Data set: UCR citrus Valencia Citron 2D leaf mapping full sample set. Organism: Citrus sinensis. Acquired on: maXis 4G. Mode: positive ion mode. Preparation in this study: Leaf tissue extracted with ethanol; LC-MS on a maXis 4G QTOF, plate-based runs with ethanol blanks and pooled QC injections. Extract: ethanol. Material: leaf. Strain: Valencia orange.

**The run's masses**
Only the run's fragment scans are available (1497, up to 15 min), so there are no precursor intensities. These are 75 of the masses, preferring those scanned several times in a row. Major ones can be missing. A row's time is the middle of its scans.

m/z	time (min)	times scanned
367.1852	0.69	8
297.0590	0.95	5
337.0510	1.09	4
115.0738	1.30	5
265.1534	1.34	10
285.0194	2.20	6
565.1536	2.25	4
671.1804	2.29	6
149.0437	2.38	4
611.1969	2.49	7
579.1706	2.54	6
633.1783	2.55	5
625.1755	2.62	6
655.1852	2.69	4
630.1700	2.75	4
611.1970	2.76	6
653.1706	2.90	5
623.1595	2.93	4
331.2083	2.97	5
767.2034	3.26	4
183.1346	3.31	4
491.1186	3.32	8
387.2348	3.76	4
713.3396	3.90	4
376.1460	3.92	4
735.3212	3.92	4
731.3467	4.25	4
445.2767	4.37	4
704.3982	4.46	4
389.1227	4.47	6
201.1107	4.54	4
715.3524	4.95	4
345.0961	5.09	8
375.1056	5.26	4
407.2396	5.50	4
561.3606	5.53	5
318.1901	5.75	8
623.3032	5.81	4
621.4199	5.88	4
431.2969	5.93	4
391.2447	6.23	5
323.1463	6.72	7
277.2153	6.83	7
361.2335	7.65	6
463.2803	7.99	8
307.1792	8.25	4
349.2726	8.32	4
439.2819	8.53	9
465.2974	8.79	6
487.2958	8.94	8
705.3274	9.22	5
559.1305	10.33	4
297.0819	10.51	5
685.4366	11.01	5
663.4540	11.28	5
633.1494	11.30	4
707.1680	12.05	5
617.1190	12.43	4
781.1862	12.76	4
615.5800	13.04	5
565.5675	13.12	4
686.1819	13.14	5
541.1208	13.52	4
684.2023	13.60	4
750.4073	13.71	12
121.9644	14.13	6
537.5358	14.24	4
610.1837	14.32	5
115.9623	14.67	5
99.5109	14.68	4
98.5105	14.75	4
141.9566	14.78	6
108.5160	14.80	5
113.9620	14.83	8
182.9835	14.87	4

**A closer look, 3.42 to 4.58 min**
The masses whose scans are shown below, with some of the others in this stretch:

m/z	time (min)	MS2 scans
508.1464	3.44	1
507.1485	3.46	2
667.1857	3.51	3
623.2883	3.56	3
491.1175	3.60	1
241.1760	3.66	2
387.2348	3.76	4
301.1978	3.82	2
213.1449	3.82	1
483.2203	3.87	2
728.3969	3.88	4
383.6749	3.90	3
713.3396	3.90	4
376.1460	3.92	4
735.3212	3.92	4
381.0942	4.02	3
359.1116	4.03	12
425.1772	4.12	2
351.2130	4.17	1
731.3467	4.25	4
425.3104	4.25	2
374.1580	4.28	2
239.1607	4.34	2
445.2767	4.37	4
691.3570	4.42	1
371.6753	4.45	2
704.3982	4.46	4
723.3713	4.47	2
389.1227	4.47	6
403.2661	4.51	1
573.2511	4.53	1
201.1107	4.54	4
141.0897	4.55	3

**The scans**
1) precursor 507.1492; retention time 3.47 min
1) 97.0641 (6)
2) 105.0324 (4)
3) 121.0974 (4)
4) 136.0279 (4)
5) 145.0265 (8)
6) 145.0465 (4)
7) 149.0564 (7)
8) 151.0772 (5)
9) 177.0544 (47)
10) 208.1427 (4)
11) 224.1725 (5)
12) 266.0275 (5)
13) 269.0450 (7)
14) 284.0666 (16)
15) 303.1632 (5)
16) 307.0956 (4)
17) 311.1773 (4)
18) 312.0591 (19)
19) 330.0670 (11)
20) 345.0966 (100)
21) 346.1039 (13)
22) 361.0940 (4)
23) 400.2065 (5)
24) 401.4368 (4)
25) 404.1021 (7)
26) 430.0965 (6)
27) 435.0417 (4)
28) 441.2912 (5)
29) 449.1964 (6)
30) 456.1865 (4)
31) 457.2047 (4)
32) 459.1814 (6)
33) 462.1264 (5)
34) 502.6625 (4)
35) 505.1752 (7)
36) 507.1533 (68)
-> Losses from the precursor: C6H10O5 to 345.0966. Formula candidates: C16H31N2O14S+ 0.12.

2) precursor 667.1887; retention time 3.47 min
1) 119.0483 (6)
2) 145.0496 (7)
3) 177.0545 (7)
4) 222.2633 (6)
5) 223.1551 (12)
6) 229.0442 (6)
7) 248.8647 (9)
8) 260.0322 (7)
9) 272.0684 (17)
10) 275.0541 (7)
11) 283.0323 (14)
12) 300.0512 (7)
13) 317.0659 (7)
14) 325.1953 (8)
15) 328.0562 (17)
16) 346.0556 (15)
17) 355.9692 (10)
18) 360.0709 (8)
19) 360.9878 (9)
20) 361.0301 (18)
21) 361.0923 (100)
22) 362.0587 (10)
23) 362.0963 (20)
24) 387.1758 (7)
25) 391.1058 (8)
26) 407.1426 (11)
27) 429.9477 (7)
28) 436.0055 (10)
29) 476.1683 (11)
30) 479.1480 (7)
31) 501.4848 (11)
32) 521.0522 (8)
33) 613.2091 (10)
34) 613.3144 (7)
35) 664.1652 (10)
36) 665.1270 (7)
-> Best ion formula, uncertain: C30H35O17+. Confidence 0.80.
Peaks: 119.0483: C8H7O+; 145.0496: C6H9O4+; 177.0545: C10H9O3+; 223.1551: C10H23O5+; 275.0541: C14H11O6+; 317.0659: C16H13O7+; 325.1953: C25H25+; 361.0923: C18H17O8+; 391.1058: C12H23O14+; 521.0522: C22H17O15+
Possible structures for C30H34O17 [M+H]+ (probability): Sudachiin C, COc1cc(-c2cc(=O)c3c(O)c(OC)c(OC4OC(COC(=O)CC(C)(O)COC=O)C(O)C(O)C4O)c(OC)c3o2)ccc1O: 4%; Sudachiin B, COc1cc(-c2cc(=O)c3c(O)c(OC)c(O)c(OC)c3o2)ccc1OC1OC(COC(=O)CC(C)(O)COC=O)C(O)C(O)C1O: 3%; COc1cc(-c2cc(=O)c3c(O)c(OC)c(OC(=O)CC(C)(O)CC(=O)O)c(OC)c3o2)ccc1OC1OC(CO)C(O)C(O)C1O: 3%; other: 90%

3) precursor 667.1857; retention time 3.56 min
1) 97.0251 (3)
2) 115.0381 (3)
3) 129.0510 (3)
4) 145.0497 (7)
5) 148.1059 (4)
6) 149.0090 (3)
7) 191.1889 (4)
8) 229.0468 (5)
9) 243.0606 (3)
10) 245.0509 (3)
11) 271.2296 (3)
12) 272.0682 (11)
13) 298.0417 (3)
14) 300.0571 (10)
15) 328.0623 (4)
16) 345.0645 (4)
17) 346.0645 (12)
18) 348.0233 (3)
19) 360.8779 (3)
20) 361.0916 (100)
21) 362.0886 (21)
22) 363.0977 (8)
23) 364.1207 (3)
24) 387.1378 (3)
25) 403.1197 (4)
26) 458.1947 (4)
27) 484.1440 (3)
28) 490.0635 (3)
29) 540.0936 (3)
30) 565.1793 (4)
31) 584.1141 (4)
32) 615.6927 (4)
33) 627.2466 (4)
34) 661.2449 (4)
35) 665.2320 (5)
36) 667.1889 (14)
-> Ion C30H35O17+, likely [M+H]+ of C30H34O17; structure open. Confidence 0.93. Class: Flavonoids.
Peaks: 145.0497: C6H9O4+; 345.0645: C10H17O13+; 361.0916: C18H17O8+; 667.1889: C30H35O17+ (precursor)
Possible structures for C30H34O17 [M+H]+ (probability): COc1cc(-c2cc(=O)c3c(O)c(OC)c(OC4OC(COC(=O)CC(C)(O)CC(=O)O)C(O)C(O)C4O)c(OC)c3o2)ccc1O: 13%; COc1cc(-c2cc(=O)c3c(O)c(OC)c(O)c(OC)c3o2)ccc1OC1OC(COC(=O)CC(C)(O)CC(=O)O)C(O)C(O)C1O: 9%; COc1cc(-c2cc(=O)c3c(O)c(OC)c(OC4OC(COC(=O)CC(C)(O)CC(=O)O)C(O)C(O)C4O)cc3o2)cc(OC)c1O (in silico): 7%; other: 71%

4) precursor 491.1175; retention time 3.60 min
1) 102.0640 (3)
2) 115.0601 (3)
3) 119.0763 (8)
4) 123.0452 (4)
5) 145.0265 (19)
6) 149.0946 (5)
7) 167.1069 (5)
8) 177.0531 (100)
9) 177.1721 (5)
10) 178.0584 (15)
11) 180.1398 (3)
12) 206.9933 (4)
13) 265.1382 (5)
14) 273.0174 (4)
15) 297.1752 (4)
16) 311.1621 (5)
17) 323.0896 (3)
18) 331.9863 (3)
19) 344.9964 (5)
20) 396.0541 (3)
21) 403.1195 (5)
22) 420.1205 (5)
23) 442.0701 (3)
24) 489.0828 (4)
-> Best ion formula, uncertain: C23H23O12+. Another ion of the same compound would help confirm this. Confidence 0.76.
Peaks: 149.0946: C10H13O+; 167.1069: C10H15O2+; 177.0531: C10H9O3+

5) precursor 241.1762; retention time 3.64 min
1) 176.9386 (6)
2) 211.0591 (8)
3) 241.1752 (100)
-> The ion is C12H26NaO3+. Another ion of the same compound would help confirm this.

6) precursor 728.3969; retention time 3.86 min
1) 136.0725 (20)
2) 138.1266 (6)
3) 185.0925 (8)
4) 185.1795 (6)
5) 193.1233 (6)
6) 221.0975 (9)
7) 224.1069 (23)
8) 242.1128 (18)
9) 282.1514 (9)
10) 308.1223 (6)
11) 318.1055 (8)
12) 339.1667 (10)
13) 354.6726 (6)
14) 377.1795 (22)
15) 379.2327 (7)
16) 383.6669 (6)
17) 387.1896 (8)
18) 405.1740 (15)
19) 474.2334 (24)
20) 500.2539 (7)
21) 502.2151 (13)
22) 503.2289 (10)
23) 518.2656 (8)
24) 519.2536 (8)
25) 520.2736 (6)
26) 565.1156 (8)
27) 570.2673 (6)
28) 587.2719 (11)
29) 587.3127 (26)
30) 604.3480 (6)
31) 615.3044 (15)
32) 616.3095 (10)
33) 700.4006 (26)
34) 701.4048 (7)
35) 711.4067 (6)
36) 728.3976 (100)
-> Ion C36H54N7O9+, likely [M+H]+ of C36H53N7O9; structure open. Confidence 0.74.
Peaks: 138.1266: C9H16N+; 185.0925: C8H13N2O3+; 193.1233: C12H17O2+; 224.1069: C15H14NO+; 282.1514: C7H20N7O5+; 502.2151: C25H32N3O8+; 700.4006: C35H54N7O8+; 728.3976: C36H54N7O9+ (precursor)
Possible structures for C36H53N7O9 [M+H]+ (probability): CC(C)CC1NC(=O)C(Cc2ccc(O)cc2)NC(=O)CNC(=O)C(CO)NC(=O)C2CCCN2C(=O)C2CCCN2C(=O)C(CC(C)C)NC1=O: 22%; Citrusin III, CC(C)CC1NC(=O)C2CCCN2C(=O)C(CO)NC(=O)CNC(=O)C(Cc2ccc(O)cc2)NC(=O)C2CCCN2C(=O)C(CC(C)C)NC1=O: 14%; other: 64%

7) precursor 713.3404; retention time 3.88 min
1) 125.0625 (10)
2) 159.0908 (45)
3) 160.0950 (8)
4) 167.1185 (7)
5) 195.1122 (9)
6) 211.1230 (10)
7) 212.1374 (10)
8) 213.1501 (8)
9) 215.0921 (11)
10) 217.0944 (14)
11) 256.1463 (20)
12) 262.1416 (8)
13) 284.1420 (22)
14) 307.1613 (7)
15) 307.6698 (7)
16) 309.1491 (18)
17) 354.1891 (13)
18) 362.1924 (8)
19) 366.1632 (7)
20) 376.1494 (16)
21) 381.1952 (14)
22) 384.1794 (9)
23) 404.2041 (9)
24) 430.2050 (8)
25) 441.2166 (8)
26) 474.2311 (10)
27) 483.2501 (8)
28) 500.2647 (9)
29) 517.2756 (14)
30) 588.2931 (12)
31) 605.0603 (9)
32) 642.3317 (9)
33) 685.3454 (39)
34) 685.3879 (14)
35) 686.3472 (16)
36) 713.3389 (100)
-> Ion C37H45N8O7+, likely [M+H]+ of C37H44N8O7; structure open. Confidence 0.93. Class: Carboxylic acids and derivatives. A better scan would help confirm this.
Peaks: 159.0908: C10H11N2+; 167.1185: C9H15N2O+; 195.1122: C10H15N2O2+; 211.1230: C14H15N2+; 217.0944: C8H9N8+; 642.3317: C36H44N5O6+; 685.3454: C36H45N8O6+; 713.3389: C37H45N8O7+ (precursor)
Possible structures for C37H44N8O7 [M+H]+ (probability): CC1NC(=O)CNC(=O)CNC(=O)C(Cc2ccccc2)NC(=O)C(Cc2c[nH]c3ccccc23)NC(=O)C2CCCN2C(=O)C2CCCN2C1=O (in silico): 19%; other: 81%

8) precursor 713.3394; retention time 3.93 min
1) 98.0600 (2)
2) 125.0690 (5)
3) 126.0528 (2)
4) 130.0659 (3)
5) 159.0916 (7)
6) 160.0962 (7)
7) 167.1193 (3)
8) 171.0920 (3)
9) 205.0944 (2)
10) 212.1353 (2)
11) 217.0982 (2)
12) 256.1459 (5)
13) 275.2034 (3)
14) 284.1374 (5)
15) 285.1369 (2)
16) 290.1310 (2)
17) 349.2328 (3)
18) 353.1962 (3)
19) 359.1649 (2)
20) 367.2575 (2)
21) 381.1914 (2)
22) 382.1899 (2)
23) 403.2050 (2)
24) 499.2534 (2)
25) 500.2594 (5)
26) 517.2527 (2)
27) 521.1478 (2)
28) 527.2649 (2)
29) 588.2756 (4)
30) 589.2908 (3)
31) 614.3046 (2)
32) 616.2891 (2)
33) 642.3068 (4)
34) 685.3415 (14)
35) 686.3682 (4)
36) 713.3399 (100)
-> Best ion formula, uncertain: C37H45N8O7+. Confidence 0.55.
Peaks: 98.0600: C5H8NO+; 130.0659: C9H8N+; 159.0916: C10H11N2+; 160.0962: C7H14NO3+; 171.0920: C11H11N2+; 212.1353: C5H18N5O4+; 284.1374: C16H18N3O2+; 285.1369: C20H17N2+; 382.1899: C25H24N3O+; 521.1478: C23H21N8O7+; 588.2756: C32H38N5O6+; 614.3046: C33H40N7O5+; 642.3068: C34H40N7O6+; 685.3415: C36H45N8O6+; 713.3399: C37H45N8O7+ (precursor)

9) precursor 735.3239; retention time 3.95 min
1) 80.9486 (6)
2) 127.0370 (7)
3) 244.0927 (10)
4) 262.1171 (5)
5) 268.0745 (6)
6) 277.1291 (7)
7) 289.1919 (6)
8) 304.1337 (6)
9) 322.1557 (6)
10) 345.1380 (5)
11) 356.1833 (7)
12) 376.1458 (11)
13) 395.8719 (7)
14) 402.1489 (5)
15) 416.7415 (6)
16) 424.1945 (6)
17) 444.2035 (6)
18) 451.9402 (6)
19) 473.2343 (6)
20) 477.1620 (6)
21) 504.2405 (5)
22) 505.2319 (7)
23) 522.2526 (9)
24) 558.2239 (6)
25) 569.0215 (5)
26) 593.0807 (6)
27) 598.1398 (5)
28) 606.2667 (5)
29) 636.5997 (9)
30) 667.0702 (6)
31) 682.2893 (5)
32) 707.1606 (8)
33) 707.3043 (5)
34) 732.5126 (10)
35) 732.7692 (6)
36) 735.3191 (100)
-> Appears at about the same time as scan 7, and the two masses fit one molecule, C37H44N8O7, as [M+H]+ there and [M+Na]+ here. The ion is then C37H44N8NaO7+.
Peaks: 682.2893: C34H41N7NaO7+; 735.3191: C37H44N8NaO7+ (precursor)

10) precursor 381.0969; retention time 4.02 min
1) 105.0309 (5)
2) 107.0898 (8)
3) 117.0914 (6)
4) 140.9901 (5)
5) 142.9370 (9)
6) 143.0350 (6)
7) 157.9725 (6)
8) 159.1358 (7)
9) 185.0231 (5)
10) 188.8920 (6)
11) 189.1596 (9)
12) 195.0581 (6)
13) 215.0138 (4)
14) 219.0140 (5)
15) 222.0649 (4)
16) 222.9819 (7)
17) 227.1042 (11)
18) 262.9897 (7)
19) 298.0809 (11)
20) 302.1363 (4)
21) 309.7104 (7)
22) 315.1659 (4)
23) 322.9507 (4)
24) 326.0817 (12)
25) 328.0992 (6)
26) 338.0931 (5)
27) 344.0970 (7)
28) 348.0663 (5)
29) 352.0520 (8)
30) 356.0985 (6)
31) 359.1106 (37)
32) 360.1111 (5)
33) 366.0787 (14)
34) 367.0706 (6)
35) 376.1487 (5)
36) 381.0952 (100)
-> Best ion formula, uncertain: C19H18NaO7+. A better scan would help confirm this.

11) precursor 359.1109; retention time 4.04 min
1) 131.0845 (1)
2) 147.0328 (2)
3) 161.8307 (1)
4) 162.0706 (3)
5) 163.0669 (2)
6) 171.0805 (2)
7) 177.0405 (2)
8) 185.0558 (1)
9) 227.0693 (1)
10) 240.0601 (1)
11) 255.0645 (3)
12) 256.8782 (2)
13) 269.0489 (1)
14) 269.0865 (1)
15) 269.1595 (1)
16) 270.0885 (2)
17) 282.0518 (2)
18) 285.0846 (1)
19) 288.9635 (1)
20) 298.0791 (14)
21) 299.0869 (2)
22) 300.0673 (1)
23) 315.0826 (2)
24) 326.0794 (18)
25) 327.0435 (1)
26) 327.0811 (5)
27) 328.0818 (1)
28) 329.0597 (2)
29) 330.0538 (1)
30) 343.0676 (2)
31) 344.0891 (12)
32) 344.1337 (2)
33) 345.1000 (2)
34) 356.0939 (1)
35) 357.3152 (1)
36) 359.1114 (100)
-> Ion C19H19O7+, likely [M+H]+ of C19H18O7; structure open. Confidence 0.80.
Peaks: 131.0845: C10H11+; 171.0805: C12H11O+; 227.0693: C14H11O3+; 255.0645: C15H11O4+; 359.1114: C19H19O7+ (precursor)
Possible structures for C19H18O7 [M+H]+ (probability): 4-(3-hydroxy-4-methoxyphenyl)-5,6,7-trimethoxychromen-2-one, COc1ccc(-c2cc(=O)oc3cc(OC)c(OC)c(OC)c23)cc1O: 14%; 4-(4-hydroxy-3-methoxyphenyl)-5,6,7-trimethoxychromen-2-one, COc1cc(-c2cc(=O)oc3cc(OC)c(OC)c(OC)c23)ccc1O: 9%; COc1ccc(-c2coc3cc(OC)c(O)c(OC)c3c2=O)cc1OC: 8%; other: 69%

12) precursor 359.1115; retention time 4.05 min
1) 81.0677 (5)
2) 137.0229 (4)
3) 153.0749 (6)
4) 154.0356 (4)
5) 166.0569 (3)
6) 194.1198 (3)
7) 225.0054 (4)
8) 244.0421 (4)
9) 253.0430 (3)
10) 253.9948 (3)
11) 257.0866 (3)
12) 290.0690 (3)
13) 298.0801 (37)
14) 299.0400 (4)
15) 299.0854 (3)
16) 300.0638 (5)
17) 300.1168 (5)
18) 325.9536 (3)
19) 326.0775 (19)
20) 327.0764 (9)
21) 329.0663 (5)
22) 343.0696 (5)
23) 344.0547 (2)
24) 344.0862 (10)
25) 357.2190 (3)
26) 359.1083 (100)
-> Ion C19H19O7+, likely [M+H]+ of C19H18O7; structure open. Confidence 0.82. Class: Flavonoids.
Peaks: 137.0229: C7H5O3+; 329.0663: C17H13O7+; 359.1083: C19H19O7+ (precursor)

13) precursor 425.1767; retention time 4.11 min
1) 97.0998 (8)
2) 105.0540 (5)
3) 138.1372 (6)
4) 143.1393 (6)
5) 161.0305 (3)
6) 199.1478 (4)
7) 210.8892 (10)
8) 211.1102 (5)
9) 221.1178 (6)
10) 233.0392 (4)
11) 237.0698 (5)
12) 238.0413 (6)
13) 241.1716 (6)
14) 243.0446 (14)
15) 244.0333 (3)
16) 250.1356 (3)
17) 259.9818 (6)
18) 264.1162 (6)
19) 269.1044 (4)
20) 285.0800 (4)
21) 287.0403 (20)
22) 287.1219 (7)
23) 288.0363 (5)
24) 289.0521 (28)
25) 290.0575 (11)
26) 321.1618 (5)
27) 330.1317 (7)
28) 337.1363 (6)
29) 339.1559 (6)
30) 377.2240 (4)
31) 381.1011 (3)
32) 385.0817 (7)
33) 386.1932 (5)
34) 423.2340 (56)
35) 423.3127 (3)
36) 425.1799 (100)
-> Unassigned.

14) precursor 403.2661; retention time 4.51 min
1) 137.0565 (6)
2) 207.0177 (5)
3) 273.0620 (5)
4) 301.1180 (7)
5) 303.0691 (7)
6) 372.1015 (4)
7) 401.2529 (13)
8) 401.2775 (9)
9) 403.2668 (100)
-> Best ion formula, uncertain: C19H40NaO7+. Another ion of the same compound would help confirm this.

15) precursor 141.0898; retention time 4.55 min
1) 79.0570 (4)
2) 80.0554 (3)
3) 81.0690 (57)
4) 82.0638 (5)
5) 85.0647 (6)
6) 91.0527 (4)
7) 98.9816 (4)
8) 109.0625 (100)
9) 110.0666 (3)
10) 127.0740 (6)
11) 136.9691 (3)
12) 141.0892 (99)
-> Best ion formula, uncertain: C8H13O2+. A better scan would help confirm this.

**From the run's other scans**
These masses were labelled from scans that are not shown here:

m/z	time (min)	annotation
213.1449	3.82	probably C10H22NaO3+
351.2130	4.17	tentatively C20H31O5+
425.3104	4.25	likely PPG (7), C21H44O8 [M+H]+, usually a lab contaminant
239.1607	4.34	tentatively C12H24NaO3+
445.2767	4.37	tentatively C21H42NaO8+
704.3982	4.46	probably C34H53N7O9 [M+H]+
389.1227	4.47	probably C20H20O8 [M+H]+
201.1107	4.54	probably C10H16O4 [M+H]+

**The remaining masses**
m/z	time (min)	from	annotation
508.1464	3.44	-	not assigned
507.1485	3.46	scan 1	not assigned
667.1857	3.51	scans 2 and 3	probably C30H34O17 [M+H]+
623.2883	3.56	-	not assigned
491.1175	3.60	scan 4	tentatively C23H23O12+
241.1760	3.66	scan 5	probably C12H26NaO3+
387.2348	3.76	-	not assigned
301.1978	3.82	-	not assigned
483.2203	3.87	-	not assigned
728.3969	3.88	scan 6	probably C36H53N7O9 [M+H]+
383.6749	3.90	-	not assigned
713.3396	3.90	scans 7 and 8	probably C37H44N8O7 [M+H]+
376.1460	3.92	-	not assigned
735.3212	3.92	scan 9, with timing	probably [M+Na]+ of the molecule that gives 713.3396 (C37H44N8O7)
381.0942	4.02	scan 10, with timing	probably [M+Na]+ of the molecule that gives 359.1116 (C19H18O7)
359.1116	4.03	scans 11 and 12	probably C19H18O7 [M+H]+
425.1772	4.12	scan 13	not assigned
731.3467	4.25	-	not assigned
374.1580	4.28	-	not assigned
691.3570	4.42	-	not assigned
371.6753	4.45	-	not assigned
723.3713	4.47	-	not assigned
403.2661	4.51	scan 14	tentatively C19H40NaO7+
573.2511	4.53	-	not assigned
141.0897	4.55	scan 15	tentatively C8H13O2+

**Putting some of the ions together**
- At 3.90 min, 2 masses probably come from one molecule, C37H44N8O7: 713.3396 [M+H]+ and 735.3212 [M+Na]+.
- At 4.03 min, 2 masses probably come from one molecule, C19H18O7: 359.1116 [M+H]+ and 381.0942 [M+Na]+.